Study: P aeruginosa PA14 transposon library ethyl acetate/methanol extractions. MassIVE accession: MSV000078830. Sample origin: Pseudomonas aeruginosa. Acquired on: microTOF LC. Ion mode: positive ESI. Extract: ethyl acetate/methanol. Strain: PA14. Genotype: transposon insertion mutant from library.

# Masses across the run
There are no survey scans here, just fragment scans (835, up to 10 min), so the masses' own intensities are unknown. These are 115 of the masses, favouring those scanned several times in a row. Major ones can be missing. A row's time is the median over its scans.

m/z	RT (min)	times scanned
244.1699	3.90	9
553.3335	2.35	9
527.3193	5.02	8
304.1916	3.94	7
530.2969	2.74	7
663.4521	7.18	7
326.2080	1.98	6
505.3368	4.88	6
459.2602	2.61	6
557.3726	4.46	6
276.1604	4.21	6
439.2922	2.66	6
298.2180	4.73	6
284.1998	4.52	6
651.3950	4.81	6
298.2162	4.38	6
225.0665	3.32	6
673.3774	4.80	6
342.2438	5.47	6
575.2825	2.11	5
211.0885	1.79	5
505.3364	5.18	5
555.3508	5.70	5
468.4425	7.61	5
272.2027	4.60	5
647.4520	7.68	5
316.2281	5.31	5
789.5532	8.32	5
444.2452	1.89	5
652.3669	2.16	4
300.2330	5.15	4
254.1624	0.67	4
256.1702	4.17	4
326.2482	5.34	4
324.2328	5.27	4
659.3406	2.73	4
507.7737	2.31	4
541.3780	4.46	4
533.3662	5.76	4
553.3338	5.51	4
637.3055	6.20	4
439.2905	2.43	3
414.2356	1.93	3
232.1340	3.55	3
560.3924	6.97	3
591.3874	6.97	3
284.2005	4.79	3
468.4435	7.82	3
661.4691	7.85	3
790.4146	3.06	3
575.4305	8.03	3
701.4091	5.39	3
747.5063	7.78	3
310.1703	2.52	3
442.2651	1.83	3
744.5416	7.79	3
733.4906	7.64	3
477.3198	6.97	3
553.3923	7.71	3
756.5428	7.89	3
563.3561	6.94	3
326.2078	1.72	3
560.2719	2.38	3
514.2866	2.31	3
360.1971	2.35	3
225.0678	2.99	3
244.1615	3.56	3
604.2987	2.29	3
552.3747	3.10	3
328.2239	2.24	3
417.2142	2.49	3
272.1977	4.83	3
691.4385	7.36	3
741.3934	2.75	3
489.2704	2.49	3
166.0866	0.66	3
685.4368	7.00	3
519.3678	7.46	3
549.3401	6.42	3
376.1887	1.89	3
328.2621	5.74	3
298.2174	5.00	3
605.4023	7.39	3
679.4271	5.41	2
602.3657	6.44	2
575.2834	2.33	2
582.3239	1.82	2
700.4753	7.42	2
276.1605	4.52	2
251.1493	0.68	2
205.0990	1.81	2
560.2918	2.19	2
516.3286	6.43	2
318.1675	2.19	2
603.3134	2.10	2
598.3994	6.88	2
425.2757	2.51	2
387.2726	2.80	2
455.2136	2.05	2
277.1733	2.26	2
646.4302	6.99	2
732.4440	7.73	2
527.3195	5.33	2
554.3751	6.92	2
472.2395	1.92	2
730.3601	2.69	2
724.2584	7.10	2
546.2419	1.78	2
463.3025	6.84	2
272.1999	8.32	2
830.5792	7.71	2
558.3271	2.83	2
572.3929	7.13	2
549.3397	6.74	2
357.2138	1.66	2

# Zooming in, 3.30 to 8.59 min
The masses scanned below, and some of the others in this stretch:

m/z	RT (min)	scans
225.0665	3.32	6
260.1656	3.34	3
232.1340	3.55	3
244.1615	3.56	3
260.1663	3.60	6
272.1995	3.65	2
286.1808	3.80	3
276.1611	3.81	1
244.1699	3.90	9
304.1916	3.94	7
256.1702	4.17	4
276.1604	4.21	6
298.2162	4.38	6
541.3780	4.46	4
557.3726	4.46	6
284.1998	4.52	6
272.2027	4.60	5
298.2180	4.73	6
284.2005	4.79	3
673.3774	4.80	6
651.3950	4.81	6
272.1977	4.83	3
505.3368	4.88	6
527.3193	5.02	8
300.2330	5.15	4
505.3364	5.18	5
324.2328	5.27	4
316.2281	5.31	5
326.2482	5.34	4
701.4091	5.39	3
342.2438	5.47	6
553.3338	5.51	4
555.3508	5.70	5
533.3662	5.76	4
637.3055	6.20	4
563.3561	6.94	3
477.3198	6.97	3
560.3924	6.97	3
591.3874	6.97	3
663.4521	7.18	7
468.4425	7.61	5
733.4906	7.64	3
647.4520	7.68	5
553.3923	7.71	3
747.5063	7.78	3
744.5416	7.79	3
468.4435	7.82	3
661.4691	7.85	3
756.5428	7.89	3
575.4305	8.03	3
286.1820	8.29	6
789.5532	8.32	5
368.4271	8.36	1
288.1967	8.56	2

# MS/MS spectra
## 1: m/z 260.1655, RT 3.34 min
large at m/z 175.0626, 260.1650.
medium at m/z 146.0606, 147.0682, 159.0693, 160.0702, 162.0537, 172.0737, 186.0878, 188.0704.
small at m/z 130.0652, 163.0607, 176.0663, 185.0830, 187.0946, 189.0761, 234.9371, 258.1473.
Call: Probably not a sample metabolite as such: calcium adduct ion, CaC15H26N+. Confidence 0.70.

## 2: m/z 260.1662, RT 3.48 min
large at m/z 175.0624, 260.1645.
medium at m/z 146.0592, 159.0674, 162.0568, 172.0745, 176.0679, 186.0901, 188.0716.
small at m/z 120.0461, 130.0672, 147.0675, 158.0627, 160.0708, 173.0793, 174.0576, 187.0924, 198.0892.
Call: Probably not a sample metabolite as such: calcium adduct ion, CaC15H26N+. Confidence 0.70.

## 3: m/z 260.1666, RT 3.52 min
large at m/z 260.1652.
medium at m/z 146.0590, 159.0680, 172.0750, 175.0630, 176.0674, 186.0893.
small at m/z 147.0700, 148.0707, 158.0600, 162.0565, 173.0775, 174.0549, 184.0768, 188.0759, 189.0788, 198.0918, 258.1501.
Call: Probably not a sample metabolite as such: calcium adduct ion, CaC15H26N+. Confidence 0.70.

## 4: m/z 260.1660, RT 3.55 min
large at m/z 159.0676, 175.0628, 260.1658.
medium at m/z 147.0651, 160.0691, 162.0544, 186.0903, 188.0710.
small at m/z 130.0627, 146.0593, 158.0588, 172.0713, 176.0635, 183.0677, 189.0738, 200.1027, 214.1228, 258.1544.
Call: Probably not a sample metabolite as such: calcium adduct ion, CaC15H26N+. Confidence 0.70.

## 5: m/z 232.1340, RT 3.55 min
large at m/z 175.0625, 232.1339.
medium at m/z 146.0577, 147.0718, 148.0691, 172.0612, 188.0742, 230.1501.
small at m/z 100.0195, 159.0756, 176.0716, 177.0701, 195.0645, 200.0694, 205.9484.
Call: Ion C14H18NO2+, likely [M+H]+ of C14H17NO2; structure open. A better scan would help confirm this. Confidence 0.92.
Fragment ions:
- 176.0716 = C10H10NO2+ (loss of C4H8)
- 232.1339 = C14H18NO2+ precursor
Possible structures for C14H17NO2 [M+H]+ (probability):
- 0.17 1-hydroxy-2-pentylquinolin-4-one, CCCCCc1cc(=O)c2ccccc2n1O
- 0.08 3-hydroxy-2-pentyl-1H-quinolin-4-one, CCCCCc1nc2ccccc2c(O)c1O (in silico)
- 0.75 something else

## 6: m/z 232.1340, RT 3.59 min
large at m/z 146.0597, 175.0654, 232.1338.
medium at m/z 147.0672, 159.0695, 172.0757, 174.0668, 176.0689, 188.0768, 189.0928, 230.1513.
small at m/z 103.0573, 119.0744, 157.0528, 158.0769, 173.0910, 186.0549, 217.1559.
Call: Ion C14H18NO2+, likely [M+H]+ of C14H17NO2; structure open.

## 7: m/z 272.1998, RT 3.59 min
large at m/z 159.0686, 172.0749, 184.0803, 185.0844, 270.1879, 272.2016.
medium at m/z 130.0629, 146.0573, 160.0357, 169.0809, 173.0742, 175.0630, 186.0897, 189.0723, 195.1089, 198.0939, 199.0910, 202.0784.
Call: Ion C18H26NO+, likely [M+H]+ of C18H25NO; structure open.

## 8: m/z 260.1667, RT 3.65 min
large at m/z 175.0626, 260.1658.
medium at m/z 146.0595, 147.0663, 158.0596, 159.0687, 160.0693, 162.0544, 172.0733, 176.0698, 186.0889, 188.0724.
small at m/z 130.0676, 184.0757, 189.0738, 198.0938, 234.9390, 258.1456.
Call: Probably not a sample metabolite as such: calcium adduct ion, CaC15H26N+. Confidence 0.70.

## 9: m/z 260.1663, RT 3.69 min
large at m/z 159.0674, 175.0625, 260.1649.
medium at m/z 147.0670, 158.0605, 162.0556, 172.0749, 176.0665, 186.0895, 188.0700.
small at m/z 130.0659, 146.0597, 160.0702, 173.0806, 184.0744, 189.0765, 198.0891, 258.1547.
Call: Probably not a sample metabolite as such: calcium adduct ion, CaC15H26N+. Confidence 0.70.

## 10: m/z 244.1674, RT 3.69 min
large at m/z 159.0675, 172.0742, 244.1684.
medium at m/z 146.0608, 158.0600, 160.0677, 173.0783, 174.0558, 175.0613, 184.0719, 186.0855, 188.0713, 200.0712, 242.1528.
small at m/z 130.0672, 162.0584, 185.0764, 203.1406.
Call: [M+H]+ of C16H21NO, probably HHQ, CCCCCCCc1cc(=O)c2ccccc2[nH]1. Confidence 0.84.
Fragment ions:
- 146.0608 = C9H8NO+ (loss of C7H14)
- 158.0600 = C10H8NO+ (loss of C6H14)
- 172.0742 = C11H10NO+ (loss of C5H12)
- 203.1406 = C14H19O+ (loss of C2H3N)
- 244.1684 = C16H22NO+ precursor
Possible structures for C16H21NO [M+H]+ (probability):
- 0.84 HHQ, CCCCCCCc1cc(=O)c2ccccc2[nH]1
- 0.16 something else

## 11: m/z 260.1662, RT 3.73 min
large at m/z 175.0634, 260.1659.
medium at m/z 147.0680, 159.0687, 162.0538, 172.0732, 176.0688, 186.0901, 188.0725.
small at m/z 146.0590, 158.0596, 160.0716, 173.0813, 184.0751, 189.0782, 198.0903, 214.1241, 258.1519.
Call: Probably not a sample metabolite as such: calcium adduct ion, CaC15H26N+. Confidence 0.70.

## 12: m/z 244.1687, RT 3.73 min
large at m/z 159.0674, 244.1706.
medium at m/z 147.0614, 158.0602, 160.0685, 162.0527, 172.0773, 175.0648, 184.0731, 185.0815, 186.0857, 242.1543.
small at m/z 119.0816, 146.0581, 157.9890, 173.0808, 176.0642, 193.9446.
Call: [M+H]+ of C16H21NO, probably HHQ, CCCCCCCc1cc(=O)c2ccccc2[nH]1. Confidence 0.84. Class: Quinolines and derivatives.
Fragment ions:
- 146.0581 = C9H8NO+ (loss of C7H14)
- 158.0602 = C10H8NO+ (loss of C6H14)
- 172.0773 = C11H10NO+ (loss of C5H12)
- 244.1706 = C16H22NO+ precursor
Possible structures for C16H21NO [M+H]+ (probability):
- 0.84 HHQ, CCCCCCCc1cc(=O)c2ccccc2[nH]1
- 0.16 something else

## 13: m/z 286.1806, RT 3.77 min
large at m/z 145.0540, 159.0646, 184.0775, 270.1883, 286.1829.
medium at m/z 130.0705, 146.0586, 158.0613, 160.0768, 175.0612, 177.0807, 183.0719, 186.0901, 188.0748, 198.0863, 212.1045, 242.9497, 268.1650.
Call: Ion C18H24NO2+, likely [M+H]+ of C18H23NO2; structure open.

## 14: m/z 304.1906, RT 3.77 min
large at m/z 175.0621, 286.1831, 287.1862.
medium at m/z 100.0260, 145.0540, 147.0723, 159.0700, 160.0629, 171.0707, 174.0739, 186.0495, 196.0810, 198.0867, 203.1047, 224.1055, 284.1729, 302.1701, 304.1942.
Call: Best ion formula, uncertain: C18H26NO3+. Confidence 0.61.
Fragment ions:
- 203.1047 = C13H15O2+
- 224.1055 = C15H14NO+
- 286.1831 = C18H24NO2+ (loss of H2O)
- 304.1942 = C18H26NO3+ precursor

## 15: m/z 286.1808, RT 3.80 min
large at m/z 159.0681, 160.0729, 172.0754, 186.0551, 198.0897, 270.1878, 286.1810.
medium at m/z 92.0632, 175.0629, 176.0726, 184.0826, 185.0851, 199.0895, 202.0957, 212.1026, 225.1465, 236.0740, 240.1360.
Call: Best ion formula, uncertain: C18H24NO2+.

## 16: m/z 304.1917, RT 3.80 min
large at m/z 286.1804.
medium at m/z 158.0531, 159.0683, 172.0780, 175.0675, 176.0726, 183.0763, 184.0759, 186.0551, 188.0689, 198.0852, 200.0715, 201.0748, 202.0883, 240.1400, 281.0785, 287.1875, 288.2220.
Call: Best ion formula, uncertain: C18H26NO3+. Confidence 0.74.
Fragment ions:
- 176.0726 = C10H10NO2+
- 188.0689 = C11H10NO2+
- 202.0883 = C12H12NO2+
- 240.1400 = C16H18NO+
- 286.1804 = C18H24NO2+ (loss of H2O)

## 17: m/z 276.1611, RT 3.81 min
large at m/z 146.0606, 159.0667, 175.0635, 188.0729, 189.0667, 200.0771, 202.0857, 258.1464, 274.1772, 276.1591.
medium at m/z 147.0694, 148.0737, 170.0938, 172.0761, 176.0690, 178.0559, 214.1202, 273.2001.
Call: Best ion formula, uncertain: C16H22NO3+. Confidence 0.66.
Fragment ions:
- 146.0606 = C9H8NO+
- 172.0761 = C11H10NO+
- 202.0857 = C12H12NO2+ (loss of C4H10O)
- 214.1202 = C14H16NO+ (loss of C2H6O2)
- 258.1464 = C16H20NO2+ (loss of H2O)
- 276.1591 = C16H22NO3+ precursor
Possible structures (probability):
- 0.09 2-heptyl-1,3-dihydroxyquinolin-4-one, CCCCCCCc1c(O)c(=O)c2ccccc2n1O as [M+H]+
- 0.08 3-hydroxy-2-(7-hydroxyheptyl)-1H-quinolin-4-one, OCCCCCCCc1nc2ccccc2c(O)c1O as [M+H]+ (in silico)
- 0.04 1-hydroxy-2-(7-hydroxyheptyl)quinolin-1-ium-4-ol, OCCCCCCCc1cc(O)c2ccccc2[n+]1O as [M+H]+
- 0.79 something else

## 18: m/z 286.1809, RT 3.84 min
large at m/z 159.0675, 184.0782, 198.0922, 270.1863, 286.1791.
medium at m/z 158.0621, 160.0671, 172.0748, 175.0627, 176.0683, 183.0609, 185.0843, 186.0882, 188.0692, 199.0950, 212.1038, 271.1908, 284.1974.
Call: Ion formula C18H24NO2+; adduct and structure open.

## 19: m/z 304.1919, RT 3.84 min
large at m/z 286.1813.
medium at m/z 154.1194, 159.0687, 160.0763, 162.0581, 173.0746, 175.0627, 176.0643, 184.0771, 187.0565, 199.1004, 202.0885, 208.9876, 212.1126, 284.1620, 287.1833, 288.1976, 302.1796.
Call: Best ion formula, uncertain: C18H26NO3+. Confidence 0.55.
Fragment ions:
- 160.0763 = C10H10NO+
- 202.0885 = C12H12NO2+
- 286.1813 = C18H24NO2+ (loss of H2O)

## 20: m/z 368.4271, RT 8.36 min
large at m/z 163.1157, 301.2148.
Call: Best ion formula, uncertain: C25H54N+. A better scan would help confirm this.

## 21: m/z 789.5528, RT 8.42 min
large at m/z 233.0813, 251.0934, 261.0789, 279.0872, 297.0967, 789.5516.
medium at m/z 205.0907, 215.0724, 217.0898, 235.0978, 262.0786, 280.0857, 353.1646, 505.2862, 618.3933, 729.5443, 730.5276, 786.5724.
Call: Best ion formula, uncertain: C46H77O10+. Confidence 0.57.
Fragment ions:
- 215.0724 = C13H11O3+
- 233.0813 = C13H13O4+
- 235.0978 = C13H15O4+
- 251.0934 = C13H15O5+
- 261.0789 = C7H17O10+
- 279.0872 = C14H15O6+
- 297.0967 = C14H17O7+
- 789.5516 = C46H77O10+ precursor

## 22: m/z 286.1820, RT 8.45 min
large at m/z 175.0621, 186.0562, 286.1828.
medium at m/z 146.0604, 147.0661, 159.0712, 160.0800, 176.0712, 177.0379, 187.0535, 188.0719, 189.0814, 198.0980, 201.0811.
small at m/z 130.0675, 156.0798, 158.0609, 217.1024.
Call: Ion C18H24NO2+, likely [M+H]+ of C18H23NO2; structure open. Confidence 0.73.
Fragment ions:
- 146.0604 = C9H8NO+
- 156.0798 = C11H10N+
- 158.0609 = C10H8NO+
- 176.0712 = C10H10NO2+
- 186.0562 = C11H8NO2+
- 188.0719 = C11H10NO2+ (loss of C7H14)
- 286.1828 = C18H24NO2+ precursor
Possible structures for C18H23NO2 [M+H]+ (probability):
- 0.15 1-hydroxy-2-(non-1-en-1-yl)quinolin-4-one, CCCCCCCC=Cc1cc(=O)c2ccccc2n1O
- 0.85 something else

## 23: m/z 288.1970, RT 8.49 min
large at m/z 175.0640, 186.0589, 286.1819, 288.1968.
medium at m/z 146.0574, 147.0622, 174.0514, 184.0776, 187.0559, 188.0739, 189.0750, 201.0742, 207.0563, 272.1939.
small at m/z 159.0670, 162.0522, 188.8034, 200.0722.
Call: Best ion formula, uncertain: C18H26NO2+. A better scan would help confirm this.

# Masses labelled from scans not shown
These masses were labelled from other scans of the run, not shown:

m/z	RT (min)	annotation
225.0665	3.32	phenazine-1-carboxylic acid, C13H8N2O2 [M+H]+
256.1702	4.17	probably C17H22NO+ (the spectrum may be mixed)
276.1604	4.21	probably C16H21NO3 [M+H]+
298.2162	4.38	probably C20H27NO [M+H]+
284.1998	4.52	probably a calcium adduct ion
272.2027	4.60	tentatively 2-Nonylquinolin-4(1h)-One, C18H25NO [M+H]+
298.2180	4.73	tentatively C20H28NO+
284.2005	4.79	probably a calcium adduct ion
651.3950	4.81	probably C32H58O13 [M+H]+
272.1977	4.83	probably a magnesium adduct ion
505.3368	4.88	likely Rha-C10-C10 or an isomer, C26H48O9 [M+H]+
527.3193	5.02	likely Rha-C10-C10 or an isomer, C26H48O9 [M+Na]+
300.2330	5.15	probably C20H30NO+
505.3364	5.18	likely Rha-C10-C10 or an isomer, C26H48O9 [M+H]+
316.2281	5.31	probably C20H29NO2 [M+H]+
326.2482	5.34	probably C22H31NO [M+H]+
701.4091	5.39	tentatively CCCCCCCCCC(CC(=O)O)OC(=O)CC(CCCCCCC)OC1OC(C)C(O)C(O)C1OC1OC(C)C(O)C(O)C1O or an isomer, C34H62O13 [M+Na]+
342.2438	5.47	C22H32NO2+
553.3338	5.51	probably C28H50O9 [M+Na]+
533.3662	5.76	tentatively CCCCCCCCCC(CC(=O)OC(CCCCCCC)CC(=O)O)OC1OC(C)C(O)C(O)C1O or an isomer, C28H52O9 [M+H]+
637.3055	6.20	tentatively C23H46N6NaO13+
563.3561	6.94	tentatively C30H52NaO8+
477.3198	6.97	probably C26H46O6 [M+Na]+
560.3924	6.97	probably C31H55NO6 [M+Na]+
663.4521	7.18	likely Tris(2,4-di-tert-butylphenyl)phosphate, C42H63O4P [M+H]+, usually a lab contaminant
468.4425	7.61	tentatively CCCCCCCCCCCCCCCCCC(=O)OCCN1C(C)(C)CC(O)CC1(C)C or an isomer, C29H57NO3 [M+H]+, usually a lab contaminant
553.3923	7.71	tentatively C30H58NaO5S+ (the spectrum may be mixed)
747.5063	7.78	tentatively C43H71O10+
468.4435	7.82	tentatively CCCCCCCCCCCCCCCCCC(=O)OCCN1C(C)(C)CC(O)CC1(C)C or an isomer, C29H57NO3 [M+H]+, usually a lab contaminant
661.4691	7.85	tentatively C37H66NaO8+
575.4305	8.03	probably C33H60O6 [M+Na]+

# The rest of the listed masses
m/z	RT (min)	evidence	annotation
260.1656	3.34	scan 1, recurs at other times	probably a calcium adduct ion (perhaps background, or a peak's tail)
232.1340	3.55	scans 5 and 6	probably C14H17NO2 [M+H]+
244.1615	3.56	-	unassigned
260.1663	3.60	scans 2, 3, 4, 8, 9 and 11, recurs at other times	probably a calcium adduct ion (perhaps background, or a peak's tail)
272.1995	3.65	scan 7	probably C18H25NO [M+H]+
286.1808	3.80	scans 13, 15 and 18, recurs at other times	probably C18H23NO2 [M+H]+ (perhaps background, or a peak's tail)
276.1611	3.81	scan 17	tentatively C16H22NO3+
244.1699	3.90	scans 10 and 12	likely HHQ, C16H21NO [M+H]+
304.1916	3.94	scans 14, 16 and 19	tentatively C18H26NO3+
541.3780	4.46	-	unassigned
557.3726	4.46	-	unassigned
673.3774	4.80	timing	probably [M+Na]+ of the molecule that gives 651.3950 (C32H58O13)
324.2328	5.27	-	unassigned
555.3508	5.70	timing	probably [M+Na]+ of the molecule that gives 533.3662 (C28H52O9)
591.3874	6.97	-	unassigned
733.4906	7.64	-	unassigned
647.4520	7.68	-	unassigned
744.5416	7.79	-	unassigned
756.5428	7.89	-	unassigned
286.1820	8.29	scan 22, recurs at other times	probably C18H23NO2 [M+H]+ (perhaps background, or a peak's tail)
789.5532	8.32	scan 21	tentatively C46H77O10+
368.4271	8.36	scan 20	tentatively C25H54N+
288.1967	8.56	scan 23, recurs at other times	tentatively C18H26NO2+ (perhaps background, or a peak's tail)

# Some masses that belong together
- At 4.81 min, 2 masses probably come from one molecule, C32H58O13: 651.3950 [M+H]+ and 673.3774 [M+Na]+.
- At 5.76 min, 2 masses probably come from one molecule, tentatively CCCCCCCCCC(CC(=O)OC(CCCCCCC)CC(=O)O)OC1OC(C)C(O)C(O)C1O or an isomer (C28H52O9): 533.3662 [M+H]+ and 555.3508 [M+Na]+.